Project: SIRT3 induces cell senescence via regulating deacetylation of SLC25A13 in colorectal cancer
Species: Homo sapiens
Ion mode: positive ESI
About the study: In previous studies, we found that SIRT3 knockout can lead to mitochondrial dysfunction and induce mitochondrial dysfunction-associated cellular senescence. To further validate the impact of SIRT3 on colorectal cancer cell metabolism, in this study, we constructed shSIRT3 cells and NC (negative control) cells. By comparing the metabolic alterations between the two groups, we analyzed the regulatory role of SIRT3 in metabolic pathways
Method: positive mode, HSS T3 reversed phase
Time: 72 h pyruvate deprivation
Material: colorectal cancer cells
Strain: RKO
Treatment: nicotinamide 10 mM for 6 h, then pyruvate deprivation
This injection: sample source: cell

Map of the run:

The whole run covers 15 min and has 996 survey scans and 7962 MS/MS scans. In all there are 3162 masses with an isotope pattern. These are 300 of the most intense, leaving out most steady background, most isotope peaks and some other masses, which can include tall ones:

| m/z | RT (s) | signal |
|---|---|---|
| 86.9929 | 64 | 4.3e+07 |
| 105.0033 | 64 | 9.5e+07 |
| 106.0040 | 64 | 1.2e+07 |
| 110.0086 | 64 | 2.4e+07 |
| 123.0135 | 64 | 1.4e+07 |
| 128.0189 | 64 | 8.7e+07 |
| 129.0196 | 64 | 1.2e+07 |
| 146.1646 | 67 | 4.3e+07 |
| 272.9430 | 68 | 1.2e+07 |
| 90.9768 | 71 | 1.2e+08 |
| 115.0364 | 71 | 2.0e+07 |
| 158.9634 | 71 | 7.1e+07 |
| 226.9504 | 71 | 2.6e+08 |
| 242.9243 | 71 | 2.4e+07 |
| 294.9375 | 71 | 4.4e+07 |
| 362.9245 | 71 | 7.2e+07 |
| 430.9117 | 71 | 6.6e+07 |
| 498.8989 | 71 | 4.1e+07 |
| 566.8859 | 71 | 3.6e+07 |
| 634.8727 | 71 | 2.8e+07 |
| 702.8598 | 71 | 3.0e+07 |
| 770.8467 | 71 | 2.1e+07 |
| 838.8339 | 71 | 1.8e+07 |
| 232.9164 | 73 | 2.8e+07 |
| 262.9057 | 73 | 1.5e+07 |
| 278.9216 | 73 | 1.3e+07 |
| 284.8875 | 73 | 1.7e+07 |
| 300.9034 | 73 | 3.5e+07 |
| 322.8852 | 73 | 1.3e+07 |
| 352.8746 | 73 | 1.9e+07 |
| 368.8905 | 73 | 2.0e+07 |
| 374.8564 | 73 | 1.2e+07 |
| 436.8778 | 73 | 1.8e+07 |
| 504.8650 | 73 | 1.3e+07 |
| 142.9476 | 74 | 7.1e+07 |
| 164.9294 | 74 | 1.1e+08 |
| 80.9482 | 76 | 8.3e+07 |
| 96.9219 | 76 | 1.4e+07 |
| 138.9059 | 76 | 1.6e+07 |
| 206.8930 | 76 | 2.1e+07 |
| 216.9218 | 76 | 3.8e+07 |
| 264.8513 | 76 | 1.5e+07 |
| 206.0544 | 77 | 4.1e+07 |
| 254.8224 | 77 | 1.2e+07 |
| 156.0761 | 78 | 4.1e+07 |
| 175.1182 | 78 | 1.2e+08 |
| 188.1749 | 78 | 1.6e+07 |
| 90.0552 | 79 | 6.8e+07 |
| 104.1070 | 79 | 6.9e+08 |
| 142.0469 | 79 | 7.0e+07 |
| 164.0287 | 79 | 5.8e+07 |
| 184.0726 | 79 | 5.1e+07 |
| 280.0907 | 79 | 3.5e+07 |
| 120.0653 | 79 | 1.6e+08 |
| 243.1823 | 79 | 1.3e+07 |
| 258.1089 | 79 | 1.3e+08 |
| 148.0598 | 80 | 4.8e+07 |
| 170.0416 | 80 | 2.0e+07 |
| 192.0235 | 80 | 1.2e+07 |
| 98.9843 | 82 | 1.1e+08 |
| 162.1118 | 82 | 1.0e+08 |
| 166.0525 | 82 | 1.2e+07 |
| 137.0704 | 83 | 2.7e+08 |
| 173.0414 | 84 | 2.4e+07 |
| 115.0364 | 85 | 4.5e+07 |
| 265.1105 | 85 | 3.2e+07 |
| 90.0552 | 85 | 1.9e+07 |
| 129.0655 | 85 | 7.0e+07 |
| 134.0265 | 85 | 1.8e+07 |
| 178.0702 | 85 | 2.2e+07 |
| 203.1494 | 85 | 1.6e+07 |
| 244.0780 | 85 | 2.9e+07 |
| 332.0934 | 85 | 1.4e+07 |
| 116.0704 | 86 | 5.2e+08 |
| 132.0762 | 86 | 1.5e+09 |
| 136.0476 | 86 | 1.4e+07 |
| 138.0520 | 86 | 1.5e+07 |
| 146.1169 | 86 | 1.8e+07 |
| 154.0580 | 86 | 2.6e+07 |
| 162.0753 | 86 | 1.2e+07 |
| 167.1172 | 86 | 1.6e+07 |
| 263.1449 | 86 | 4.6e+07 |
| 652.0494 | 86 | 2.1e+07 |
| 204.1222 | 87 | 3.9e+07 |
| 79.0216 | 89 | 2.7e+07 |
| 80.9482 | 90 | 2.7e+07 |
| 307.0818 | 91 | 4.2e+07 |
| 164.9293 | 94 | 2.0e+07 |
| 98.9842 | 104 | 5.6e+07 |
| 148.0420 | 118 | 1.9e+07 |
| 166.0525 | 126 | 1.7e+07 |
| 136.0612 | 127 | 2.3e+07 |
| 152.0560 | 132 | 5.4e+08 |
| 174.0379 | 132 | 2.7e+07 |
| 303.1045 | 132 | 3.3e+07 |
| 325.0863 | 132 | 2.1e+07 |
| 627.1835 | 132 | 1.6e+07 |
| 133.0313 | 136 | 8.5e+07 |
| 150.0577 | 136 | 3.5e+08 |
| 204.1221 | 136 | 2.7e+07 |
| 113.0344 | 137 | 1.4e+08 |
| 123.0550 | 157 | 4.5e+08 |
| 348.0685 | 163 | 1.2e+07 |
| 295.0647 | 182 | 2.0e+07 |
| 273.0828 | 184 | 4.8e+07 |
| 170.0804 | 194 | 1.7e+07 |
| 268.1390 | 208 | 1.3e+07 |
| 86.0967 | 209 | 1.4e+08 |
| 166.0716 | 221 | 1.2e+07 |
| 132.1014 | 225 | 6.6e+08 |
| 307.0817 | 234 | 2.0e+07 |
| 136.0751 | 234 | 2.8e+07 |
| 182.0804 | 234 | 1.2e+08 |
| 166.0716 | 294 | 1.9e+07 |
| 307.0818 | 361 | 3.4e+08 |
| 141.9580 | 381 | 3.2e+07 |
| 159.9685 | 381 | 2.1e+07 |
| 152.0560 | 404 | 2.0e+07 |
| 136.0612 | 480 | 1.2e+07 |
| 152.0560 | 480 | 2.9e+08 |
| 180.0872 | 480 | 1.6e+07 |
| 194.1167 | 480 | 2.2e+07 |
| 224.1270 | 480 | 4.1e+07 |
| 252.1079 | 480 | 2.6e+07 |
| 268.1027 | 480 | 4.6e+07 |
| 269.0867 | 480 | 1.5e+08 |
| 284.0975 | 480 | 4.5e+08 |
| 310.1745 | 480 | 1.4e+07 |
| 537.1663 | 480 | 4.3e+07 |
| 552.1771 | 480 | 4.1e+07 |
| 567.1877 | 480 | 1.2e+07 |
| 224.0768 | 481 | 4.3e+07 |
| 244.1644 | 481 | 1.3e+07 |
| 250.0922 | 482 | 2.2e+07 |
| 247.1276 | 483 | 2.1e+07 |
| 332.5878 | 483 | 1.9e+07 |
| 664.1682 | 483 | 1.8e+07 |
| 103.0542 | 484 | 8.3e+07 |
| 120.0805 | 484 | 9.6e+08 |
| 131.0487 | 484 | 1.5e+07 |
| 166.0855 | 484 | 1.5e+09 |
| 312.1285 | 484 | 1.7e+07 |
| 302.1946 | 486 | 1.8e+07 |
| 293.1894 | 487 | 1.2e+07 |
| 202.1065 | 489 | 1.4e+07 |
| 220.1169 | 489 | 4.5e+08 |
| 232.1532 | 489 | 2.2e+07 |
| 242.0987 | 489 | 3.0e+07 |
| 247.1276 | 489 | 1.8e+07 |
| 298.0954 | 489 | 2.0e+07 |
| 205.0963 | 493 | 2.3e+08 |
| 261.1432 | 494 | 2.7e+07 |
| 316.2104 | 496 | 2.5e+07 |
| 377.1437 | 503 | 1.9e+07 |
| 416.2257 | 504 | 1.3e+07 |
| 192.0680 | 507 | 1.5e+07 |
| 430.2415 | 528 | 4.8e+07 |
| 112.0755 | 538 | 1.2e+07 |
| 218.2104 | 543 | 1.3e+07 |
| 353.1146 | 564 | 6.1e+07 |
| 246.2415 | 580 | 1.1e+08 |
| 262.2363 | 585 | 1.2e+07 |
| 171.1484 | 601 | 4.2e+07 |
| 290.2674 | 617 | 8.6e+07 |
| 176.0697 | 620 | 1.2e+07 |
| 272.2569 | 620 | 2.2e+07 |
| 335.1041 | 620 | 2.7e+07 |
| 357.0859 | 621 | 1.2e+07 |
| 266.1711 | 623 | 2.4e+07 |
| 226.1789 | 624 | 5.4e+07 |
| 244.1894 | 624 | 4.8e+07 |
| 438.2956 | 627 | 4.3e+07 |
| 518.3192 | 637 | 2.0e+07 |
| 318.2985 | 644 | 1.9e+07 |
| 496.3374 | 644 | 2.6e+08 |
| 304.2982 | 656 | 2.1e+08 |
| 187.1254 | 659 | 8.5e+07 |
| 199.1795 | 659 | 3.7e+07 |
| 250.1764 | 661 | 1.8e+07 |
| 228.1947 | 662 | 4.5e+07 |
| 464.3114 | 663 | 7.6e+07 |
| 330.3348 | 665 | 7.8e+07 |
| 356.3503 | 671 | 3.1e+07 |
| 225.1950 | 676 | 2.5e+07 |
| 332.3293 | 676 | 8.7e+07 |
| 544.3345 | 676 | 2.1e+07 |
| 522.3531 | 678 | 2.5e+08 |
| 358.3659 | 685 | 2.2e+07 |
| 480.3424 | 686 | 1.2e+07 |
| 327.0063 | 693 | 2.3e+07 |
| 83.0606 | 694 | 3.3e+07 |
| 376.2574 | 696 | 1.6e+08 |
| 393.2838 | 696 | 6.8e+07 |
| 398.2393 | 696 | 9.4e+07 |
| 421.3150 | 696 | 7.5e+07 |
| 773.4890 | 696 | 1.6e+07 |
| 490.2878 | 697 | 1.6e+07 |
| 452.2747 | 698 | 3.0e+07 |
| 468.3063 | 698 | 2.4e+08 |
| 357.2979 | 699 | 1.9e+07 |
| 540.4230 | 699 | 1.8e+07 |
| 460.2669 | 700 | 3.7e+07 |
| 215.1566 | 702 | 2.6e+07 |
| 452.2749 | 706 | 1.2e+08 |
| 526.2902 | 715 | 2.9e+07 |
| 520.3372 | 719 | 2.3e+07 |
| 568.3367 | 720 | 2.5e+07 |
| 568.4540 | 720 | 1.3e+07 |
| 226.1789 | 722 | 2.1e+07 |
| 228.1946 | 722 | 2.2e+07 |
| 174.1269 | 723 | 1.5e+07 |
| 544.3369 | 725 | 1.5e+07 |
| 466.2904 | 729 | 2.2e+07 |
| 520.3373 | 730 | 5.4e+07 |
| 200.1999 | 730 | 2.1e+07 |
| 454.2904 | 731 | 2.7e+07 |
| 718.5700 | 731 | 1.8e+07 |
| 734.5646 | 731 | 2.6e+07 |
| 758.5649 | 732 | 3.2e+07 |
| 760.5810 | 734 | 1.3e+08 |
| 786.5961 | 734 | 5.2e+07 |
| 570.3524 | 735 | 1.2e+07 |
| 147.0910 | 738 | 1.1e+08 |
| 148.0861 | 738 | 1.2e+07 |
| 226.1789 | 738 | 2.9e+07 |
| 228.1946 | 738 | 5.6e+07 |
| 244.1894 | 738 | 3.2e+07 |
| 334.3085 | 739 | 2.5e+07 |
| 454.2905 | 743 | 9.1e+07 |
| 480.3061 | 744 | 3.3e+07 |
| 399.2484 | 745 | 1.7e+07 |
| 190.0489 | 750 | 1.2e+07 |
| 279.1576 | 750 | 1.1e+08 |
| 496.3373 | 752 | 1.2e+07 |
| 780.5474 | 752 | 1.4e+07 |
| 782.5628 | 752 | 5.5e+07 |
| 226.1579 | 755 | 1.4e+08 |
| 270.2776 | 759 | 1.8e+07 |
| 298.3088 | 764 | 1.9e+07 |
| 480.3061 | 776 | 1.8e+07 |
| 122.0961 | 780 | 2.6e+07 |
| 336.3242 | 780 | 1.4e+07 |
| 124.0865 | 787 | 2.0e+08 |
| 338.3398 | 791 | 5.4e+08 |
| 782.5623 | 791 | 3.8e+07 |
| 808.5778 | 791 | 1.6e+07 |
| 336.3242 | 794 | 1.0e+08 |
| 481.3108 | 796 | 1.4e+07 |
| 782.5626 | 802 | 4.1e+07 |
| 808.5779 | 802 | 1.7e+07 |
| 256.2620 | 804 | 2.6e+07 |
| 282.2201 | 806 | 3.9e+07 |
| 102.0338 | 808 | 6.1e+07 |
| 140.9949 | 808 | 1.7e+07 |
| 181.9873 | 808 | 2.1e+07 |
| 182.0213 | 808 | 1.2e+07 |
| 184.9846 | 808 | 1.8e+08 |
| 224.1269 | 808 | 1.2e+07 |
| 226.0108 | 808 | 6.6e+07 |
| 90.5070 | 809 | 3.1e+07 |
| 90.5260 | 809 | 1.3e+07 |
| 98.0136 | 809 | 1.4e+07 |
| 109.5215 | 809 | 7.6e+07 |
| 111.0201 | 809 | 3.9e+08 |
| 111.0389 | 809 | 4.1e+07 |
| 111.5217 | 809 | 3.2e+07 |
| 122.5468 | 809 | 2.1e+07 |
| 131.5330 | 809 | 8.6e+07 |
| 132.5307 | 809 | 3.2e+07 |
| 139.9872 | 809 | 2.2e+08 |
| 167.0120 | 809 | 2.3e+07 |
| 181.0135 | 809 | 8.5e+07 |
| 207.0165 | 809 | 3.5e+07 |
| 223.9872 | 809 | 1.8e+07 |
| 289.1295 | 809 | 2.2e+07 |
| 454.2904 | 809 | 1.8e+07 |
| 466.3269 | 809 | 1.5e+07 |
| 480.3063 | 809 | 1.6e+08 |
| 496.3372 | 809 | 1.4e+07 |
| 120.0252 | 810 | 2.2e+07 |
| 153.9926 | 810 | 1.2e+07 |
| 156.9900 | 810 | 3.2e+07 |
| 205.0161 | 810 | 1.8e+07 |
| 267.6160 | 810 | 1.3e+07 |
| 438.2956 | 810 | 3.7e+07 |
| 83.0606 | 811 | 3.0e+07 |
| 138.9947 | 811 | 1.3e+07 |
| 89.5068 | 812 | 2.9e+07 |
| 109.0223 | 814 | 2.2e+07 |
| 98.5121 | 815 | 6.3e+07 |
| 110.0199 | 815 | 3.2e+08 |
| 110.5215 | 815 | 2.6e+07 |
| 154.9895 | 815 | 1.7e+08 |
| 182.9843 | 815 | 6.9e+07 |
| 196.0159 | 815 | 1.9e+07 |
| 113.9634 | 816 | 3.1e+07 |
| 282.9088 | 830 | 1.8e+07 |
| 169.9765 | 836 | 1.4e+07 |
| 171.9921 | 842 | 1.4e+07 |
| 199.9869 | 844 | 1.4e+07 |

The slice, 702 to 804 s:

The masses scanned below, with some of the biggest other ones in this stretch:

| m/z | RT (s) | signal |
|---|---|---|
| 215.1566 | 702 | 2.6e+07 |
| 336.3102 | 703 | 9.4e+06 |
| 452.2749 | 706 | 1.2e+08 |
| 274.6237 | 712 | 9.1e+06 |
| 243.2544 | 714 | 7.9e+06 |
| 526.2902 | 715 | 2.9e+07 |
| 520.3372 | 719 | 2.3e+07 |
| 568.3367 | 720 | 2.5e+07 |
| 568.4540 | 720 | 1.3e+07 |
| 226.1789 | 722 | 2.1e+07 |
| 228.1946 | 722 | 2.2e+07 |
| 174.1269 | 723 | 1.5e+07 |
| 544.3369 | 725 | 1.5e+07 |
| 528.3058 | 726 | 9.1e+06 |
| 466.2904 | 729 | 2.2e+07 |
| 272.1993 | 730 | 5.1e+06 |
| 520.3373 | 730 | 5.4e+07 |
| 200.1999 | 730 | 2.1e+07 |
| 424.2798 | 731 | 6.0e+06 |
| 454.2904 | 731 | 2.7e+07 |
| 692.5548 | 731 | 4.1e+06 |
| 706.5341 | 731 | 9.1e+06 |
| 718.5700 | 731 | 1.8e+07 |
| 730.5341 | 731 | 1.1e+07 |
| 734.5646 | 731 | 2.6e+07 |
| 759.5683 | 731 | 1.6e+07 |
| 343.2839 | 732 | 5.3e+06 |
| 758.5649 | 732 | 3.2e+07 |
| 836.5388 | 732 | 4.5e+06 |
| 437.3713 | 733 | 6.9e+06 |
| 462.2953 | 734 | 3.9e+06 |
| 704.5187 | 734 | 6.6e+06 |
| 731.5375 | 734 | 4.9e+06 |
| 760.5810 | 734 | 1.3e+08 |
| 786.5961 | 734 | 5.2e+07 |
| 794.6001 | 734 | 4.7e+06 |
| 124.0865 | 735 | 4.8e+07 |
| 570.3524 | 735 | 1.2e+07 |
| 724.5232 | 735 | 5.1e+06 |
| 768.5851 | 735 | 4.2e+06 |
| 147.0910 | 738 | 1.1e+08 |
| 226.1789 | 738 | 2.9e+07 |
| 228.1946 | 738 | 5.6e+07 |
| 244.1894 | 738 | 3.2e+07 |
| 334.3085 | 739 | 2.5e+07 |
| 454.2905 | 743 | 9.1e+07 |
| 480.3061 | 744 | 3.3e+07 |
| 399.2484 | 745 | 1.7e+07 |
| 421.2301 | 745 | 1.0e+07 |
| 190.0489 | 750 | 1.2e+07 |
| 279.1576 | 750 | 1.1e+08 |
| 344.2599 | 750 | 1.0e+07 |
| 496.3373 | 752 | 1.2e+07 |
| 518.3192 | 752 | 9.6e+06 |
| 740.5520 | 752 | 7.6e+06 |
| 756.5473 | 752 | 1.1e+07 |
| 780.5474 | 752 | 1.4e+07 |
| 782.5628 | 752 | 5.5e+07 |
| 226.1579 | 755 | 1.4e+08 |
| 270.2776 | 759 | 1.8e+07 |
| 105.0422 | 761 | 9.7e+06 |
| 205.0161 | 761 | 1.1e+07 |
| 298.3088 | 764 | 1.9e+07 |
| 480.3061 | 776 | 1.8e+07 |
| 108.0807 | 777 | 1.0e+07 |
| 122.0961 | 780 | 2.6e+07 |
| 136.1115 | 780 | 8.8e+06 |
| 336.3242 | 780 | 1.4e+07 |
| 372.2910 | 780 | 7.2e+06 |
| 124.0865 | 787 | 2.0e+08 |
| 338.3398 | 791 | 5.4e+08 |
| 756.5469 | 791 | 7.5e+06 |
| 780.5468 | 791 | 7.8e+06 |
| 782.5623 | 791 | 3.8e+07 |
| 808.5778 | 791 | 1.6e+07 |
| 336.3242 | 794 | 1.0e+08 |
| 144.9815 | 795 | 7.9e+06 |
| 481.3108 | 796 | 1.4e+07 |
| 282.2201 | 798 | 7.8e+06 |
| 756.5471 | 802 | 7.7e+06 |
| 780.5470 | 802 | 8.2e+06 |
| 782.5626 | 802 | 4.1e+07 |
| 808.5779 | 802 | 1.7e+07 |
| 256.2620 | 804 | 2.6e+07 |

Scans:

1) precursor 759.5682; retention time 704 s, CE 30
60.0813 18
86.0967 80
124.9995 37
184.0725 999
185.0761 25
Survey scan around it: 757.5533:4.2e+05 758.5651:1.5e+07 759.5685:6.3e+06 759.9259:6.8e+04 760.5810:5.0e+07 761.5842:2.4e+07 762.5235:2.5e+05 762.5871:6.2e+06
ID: Tentatively the lipid PC 34:2 (C42H80NO8P, [M+H]+). What was isolated is the M+1 isotope of that ion. Confidence 0.50.

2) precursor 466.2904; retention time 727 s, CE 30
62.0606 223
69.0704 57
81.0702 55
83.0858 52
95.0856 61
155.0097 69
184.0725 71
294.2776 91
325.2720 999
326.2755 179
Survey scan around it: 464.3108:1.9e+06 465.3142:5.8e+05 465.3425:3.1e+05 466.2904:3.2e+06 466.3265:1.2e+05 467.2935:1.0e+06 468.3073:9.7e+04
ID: Composition C22H45NO7P+; not identified further.

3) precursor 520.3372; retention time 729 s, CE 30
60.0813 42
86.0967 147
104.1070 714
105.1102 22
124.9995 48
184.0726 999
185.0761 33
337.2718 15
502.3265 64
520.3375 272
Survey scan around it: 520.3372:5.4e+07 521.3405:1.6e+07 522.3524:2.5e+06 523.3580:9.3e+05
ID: [M+H]+ of LPC 18:2, C26H50NO7P (rule-based lipid annotation).

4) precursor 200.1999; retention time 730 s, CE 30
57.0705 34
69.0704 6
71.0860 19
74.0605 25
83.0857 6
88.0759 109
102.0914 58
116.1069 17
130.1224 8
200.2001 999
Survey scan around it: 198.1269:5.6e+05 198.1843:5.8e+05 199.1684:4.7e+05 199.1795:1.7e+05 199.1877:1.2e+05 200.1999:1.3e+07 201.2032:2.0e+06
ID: [M+H]+ of C12H25NO; probably Dodecanamide, CCCCCCCCCCCC(N)=O or a near isomer. Confidence 0.81. Likely class: Fatty Acyls.

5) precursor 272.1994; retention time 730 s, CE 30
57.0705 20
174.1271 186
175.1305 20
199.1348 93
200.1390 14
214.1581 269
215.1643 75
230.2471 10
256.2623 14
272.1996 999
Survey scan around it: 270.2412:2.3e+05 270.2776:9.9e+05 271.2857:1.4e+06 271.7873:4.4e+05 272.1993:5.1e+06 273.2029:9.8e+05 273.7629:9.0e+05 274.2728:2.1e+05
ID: Tentative composition C18H26NO+. Confidence 0.84.

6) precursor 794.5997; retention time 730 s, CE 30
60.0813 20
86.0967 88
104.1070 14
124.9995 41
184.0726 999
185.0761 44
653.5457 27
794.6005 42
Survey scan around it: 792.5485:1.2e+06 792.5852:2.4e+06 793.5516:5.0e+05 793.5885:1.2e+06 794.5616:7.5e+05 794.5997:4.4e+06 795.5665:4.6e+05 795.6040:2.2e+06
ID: ether phosphatidylcholine; PC O-38:5; C46H84NO7P; [M+H]+.

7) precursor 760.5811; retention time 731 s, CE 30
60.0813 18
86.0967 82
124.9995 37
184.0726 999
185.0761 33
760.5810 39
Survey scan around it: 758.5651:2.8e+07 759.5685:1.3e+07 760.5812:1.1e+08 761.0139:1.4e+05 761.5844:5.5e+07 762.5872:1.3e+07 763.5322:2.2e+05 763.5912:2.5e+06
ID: Level 3: PC 34:1 | C42H82NO8P | [M+H]+.

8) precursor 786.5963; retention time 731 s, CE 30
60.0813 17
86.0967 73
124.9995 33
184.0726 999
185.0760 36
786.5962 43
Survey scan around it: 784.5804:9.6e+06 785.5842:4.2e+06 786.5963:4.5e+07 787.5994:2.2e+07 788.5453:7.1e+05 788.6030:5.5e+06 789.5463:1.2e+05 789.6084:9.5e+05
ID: PC 36:2, C44H84NO8P, [M+H]+; phosphatidylcholine by its class-specific fragments.

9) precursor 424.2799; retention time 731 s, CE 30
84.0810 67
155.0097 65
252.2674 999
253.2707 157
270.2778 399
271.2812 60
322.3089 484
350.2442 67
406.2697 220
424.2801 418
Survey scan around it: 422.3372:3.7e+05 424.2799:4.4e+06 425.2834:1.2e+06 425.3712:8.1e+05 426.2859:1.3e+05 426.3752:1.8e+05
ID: Likely formula C20H42NO6P ([M+H]+, ion C20H43NO6P+). Confidence 0.88. Likely class: Glycerophospholipids.

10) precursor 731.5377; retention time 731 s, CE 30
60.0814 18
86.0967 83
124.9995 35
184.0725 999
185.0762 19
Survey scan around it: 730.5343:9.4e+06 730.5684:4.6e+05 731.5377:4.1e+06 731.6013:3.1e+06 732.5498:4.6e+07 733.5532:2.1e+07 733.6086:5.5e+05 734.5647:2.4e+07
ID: Composition C40H77NO8P+; not identified further. What was isolated is the M+1 isotope of that ion. Confidence 0.98.

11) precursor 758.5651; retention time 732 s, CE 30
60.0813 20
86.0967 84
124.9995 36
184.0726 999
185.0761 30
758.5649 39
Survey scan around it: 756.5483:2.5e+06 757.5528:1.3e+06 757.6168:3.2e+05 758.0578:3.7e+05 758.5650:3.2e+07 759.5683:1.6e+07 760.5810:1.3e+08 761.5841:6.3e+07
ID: phosphatidylcholine; PC 34:2; C42H80NO8P; [M+H]+.

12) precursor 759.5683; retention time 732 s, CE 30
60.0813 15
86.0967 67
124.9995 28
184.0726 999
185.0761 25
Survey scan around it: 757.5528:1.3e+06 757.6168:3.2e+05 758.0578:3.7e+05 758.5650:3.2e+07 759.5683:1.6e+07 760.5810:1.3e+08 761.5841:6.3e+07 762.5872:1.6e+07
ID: Tentatively the lipid PC 34:2 (C42H80NO8P, [M+H]+). What was isolated is the M+1 isotope of that ion. Confidence 0.50.

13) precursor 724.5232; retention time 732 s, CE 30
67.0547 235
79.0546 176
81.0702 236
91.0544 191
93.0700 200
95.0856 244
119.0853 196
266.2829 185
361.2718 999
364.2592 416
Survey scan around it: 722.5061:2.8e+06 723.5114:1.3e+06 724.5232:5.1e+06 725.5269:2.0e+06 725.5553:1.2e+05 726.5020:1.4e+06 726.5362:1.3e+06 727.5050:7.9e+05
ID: Composition C41H75NO7P+; not identified further. Confidence 1.00.

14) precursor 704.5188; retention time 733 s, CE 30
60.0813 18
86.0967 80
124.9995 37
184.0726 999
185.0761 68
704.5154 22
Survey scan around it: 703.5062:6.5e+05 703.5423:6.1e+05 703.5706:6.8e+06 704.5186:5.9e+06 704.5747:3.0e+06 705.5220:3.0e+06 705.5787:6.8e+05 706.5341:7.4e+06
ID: Lipid: PC 30:1 (C38H74NO8P, [M+H]+).

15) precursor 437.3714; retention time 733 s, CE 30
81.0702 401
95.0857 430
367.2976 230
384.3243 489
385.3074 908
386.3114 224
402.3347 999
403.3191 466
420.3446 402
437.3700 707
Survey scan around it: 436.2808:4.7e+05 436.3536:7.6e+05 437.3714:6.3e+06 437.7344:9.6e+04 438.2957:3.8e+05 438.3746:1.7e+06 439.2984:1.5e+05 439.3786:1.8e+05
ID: Small ions: 95.0857 C7H11+, 81.0702 C6H9+. No confident formula. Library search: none.

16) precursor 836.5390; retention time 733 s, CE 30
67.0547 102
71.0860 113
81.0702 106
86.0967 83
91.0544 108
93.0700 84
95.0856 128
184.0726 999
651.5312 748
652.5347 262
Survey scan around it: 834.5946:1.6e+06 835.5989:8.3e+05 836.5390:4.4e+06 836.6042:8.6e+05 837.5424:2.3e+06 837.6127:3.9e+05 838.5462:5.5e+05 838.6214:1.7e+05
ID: phosphatidylserine; PS 40:6; C46H78NO10P; [M+H]+.

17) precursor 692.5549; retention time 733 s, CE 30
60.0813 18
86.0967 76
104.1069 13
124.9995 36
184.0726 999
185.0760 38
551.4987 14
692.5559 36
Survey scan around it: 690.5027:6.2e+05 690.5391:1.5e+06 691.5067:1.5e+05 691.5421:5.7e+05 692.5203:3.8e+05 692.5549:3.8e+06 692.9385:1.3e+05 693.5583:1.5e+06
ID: Level 3: PC O-30:0 | C38H78NO7P | [M+H]+.

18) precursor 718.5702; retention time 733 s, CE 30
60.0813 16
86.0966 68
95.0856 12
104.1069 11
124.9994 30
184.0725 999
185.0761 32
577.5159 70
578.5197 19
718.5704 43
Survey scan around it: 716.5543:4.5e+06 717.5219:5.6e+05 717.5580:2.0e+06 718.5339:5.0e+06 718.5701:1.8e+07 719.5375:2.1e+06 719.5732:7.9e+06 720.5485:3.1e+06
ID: Lipid: PC O-32:1 (C40H80NO7P, [M+H]+). Sum composition; the individual chains are not resolved.

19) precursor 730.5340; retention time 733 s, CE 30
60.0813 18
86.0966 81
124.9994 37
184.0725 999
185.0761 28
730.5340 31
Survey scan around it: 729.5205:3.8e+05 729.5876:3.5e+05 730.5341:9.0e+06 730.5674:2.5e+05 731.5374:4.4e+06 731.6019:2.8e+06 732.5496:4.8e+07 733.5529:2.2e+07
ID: Lipid: PC 32:2 (C40H76NO8P, [M+H]+).

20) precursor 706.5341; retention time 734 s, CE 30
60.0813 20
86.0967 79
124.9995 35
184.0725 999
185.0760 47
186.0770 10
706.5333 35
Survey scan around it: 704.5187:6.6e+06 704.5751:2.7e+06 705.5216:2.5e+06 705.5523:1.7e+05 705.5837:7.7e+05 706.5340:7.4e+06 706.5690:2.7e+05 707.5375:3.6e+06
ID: Lipid: PC 30:0 (C38H76NO8P, [M+H]+).

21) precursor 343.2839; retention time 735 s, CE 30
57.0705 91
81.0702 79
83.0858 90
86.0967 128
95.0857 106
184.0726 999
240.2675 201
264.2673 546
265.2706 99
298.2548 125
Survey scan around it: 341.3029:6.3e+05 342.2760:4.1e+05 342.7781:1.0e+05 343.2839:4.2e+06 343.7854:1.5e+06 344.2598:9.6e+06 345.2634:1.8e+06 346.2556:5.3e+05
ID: Small ions: 95.0857 C7H11+, 86.0967 C5H12N+, 83.0858 C6H11+, 81.0702 C6H9+. No confident formula. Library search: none.

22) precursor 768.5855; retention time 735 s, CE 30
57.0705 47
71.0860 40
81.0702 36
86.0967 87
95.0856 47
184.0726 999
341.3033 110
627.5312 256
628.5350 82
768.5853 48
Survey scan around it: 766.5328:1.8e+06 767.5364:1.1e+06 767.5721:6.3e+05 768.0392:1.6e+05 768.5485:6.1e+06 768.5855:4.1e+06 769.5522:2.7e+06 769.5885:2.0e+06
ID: Tentative composition C44H83NO7P+. Confidence 0.85. Likely class: Glycerophospholipids. The spectrum may be mixed.

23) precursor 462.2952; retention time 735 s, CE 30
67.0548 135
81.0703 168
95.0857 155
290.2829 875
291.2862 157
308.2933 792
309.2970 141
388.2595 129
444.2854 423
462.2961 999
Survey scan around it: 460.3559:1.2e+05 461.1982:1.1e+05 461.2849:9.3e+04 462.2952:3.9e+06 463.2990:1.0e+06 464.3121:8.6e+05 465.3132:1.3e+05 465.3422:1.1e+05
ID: Neutral losses: H2O to 444.2854. Likely the lipid LPE O-18:3 (C23H44NO6P, [M+H]+). Confidence 0.85.

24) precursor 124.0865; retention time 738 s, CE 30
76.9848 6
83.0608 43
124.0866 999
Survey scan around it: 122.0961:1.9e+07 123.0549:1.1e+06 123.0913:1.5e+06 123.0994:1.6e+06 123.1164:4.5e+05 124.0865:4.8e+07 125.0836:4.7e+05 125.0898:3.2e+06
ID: Composition C6H10N3+; not identified further. This scan alone may not settle the call. Confidence 0.95.

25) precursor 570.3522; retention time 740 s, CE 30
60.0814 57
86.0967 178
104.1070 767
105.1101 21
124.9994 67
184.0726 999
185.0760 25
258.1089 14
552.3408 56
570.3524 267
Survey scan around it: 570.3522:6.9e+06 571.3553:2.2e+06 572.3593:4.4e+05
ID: [M+H]+ of LPC 22:5, C30H52NO7P (rule-based lipid annotation).

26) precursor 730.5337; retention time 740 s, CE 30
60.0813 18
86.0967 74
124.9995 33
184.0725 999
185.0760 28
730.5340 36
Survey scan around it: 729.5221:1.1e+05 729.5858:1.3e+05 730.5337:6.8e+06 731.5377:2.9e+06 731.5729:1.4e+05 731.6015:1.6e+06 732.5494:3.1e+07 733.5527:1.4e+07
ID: Lipid: PC 32:2 (C40H76NO8P, [M+H]+).

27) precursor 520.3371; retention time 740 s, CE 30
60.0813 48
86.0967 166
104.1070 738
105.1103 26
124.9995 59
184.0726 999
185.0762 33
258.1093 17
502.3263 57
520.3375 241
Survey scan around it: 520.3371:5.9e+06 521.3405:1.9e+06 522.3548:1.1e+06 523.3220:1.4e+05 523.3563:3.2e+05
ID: LPC 18:2, C26H50NO7P, [M+H]+; lysophosphatidylcholine by its class-specific fragments. The chain is known only by its carbons and double bonds.

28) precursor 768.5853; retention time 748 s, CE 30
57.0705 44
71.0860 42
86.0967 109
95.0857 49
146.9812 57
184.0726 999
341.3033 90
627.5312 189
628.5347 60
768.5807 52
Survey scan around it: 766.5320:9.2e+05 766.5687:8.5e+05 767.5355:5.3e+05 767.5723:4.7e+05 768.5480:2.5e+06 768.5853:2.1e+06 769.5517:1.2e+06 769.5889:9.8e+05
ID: Tentative composition C44H83NO7P+. Confidence 0.85. Likely class: Glycerophospholipids. The spectrum may be mixed.

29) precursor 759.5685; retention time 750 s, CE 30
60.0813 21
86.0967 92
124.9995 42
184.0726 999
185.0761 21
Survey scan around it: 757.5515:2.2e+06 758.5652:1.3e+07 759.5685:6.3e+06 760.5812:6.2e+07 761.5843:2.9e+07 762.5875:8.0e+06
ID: Tentatively the lipid PC 34:2 (C42H80NO8P, [M+H]+). What was isolated is the M+1 isotope of that ion. Confidence 0.50.

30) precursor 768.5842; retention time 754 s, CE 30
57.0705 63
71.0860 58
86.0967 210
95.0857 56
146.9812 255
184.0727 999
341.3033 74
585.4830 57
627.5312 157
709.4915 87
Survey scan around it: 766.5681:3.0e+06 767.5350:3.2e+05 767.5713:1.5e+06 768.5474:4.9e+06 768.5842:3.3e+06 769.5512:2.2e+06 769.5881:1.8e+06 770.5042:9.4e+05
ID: Tentative composition C44H83NO7P+. Confidence 0.85. Likely class: Glycerophospholipids. The spectrum may be mixed.

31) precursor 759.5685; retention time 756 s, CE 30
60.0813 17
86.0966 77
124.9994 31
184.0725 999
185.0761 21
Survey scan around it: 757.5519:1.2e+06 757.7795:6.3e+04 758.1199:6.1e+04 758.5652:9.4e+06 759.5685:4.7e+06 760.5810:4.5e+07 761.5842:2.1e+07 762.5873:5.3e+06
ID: Tentatively the lipid PC 34:2 (C42H80NO8P, [M+H]+). What was isolated is the M+1 isotope of that ion. Confidence 0.50.

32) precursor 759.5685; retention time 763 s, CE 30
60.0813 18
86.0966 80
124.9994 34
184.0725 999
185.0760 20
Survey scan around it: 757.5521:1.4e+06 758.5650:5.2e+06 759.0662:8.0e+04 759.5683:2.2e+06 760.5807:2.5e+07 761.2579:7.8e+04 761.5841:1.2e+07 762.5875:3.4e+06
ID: Tentatively the lipid PC 34:2 (C42H80NO8P, [M+H]+). What was isolated is the M+1 isotope of that ion. Confidence 0.50.

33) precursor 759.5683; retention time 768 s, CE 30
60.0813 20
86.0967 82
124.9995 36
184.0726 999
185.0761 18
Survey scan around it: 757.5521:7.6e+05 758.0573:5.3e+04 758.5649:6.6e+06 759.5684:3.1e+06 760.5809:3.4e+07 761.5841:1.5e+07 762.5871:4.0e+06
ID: Tentatively the lipid PC 34:2 (C42H80NO8P, [M+H]+). What was isolated is the M+1 isotope of that ion. Confidence 0.50.

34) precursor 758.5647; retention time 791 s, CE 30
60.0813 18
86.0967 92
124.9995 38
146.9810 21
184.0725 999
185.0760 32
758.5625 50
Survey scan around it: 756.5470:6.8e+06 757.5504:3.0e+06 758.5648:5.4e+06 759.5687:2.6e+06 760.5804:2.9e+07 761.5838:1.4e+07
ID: Tentatively the lipid PC 34:2 (C42H80NO8P, [M+H]+). Confidence 0.54.

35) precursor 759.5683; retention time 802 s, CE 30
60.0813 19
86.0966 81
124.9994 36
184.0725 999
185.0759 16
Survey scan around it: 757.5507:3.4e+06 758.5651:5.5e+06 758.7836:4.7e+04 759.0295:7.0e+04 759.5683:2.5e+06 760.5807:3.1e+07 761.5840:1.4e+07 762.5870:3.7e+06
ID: Tentatively the lipid PC 34:2 (C42H80NO8P, [M+H]+). What was isolated is the M+1 isotope of that ion. Confidence 0.50.

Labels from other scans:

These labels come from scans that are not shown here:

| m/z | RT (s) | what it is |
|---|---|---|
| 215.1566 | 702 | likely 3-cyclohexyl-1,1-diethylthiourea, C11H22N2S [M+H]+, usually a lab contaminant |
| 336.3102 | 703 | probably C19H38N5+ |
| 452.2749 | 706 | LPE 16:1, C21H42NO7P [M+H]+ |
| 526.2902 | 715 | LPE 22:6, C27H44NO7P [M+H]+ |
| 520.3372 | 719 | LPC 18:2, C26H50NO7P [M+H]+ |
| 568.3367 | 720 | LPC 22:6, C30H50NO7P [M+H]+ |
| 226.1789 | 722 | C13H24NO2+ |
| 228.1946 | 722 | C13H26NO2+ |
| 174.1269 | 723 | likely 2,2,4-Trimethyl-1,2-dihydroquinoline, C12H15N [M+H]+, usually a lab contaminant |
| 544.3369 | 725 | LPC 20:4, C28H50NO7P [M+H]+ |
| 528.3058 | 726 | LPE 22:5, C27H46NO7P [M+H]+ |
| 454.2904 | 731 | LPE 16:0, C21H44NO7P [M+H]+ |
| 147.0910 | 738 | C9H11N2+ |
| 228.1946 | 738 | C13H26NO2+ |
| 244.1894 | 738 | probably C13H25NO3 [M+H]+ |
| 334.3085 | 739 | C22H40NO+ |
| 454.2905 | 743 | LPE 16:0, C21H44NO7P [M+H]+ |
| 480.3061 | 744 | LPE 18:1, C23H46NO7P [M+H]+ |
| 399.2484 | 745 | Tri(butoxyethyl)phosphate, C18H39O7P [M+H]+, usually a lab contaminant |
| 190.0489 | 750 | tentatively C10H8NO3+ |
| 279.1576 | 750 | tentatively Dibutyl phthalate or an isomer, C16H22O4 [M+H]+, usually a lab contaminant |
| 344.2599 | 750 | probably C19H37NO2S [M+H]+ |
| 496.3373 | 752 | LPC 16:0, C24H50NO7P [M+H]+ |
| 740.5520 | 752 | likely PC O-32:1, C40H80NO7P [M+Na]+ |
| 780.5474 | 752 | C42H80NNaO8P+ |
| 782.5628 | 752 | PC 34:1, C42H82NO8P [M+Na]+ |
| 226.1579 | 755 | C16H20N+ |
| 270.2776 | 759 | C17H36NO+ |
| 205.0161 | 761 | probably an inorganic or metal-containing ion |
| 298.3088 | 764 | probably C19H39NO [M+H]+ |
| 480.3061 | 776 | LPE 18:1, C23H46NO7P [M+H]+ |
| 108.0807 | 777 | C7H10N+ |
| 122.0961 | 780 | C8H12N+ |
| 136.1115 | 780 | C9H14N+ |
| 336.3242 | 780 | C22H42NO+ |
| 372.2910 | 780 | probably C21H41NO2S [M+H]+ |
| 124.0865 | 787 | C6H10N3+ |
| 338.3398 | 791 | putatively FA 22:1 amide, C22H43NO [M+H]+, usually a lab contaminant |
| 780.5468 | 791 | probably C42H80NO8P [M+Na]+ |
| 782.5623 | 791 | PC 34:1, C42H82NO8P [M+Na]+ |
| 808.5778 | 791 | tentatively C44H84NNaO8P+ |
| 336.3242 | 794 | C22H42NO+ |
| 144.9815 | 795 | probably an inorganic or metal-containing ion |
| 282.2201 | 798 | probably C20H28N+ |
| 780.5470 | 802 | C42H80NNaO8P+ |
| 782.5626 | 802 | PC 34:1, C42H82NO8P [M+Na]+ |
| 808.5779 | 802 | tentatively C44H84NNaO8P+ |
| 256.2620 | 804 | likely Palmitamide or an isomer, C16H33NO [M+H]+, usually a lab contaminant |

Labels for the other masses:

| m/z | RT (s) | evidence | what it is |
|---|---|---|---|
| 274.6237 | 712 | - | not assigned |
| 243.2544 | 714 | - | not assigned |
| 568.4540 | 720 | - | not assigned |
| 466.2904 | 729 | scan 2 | probably C22H45NO7P+ |
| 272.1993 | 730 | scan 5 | tentatively C18H26NO+ |
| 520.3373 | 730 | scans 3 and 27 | LPC 18:2, C26H50NO7P [M+H]+ |
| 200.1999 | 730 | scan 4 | likely Dodecanamide or an isomer, C12H25NO [M+H]+, usually a lab contaminant |
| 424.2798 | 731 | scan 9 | probably C20H42NO6P [M+H]+ |
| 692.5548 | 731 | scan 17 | PC O-30:0, C38H78NO7P [M+H]+ |
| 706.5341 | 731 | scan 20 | PC 30:0, C38H76NO8P [M+H]+ |
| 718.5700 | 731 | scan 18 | PC O-32:1, C40H80NO7P [M+H]+ |
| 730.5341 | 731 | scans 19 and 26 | PC 32:2, C40H76NO8P [M+H]+ |
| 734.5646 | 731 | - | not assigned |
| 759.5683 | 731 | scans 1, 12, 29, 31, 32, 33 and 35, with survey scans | probably an isotope peak of 758.5649 |
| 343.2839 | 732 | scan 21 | not assigned |
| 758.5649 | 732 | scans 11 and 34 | PC 34:2, C42H80NO8P [M+H]+ |
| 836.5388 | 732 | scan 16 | PS 40:6, C46H78NO10P [M+H]+ |
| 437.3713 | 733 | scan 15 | not assigned |
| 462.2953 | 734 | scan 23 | likely LPE O-18:3, C23H44NO6P [M+H]+ |
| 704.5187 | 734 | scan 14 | PC 30:1, C38H74NO8P [M+H]+ |
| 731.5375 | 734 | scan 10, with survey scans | probably an isotope peak of 730.5341 |
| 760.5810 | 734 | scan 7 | PC 34:1, C42H82NO8P [M+H]+ |
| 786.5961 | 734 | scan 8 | PC 36:2, C44H84NO8P [M+H]+ |
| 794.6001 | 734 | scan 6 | PC O-38:5, C46H84NO7P [M+H]+ |
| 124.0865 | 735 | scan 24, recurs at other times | probably C6H10N3+ (perhaps background, or a peak's tail) |
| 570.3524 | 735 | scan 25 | LPC 22:5, C30H52NO7P [M+H]+ |
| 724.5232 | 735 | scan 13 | C41H75NO7P+ |
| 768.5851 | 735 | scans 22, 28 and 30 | tentatively C44H83NO7P+ (the spectrum may be mixed) |
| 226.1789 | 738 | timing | probably [M+H-H2O]+ of the molecule that gives 244.1894 (C13H25NO3) |
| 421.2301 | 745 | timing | probably [M+Na]+ of the molecule that gives 399.2484 (Tri(butoxyethyl)phosphate), usually a lab contaminant |
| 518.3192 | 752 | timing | probably [M+Na]+ of the molecule that gives 496.3373 (LPC 16:0) |
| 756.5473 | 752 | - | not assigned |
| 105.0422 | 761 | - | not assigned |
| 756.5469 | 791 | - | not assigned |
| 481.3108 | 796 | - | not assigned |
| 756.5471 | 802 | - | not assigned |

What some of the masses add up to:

- At 738 s, 2 masses probably come from one molecule, C13H25NO3: 244.1894 [M+H]+ and 226.1789 [M+H-H2O]+.
- At 745 s, 2 masses probably come from one molecule, Tri(butoxyethyl)phosphate (C18H39O7P), usually a lab contaminant: 399.2484 [M+H]+ and 421.2301 [M+Na]+.
- At 752 s, 2 masses probably come from one molecule, LPC 16:0 (C24H50NO7P): 496.3373 [M+H]+ and 518.3192 [M+Na]+.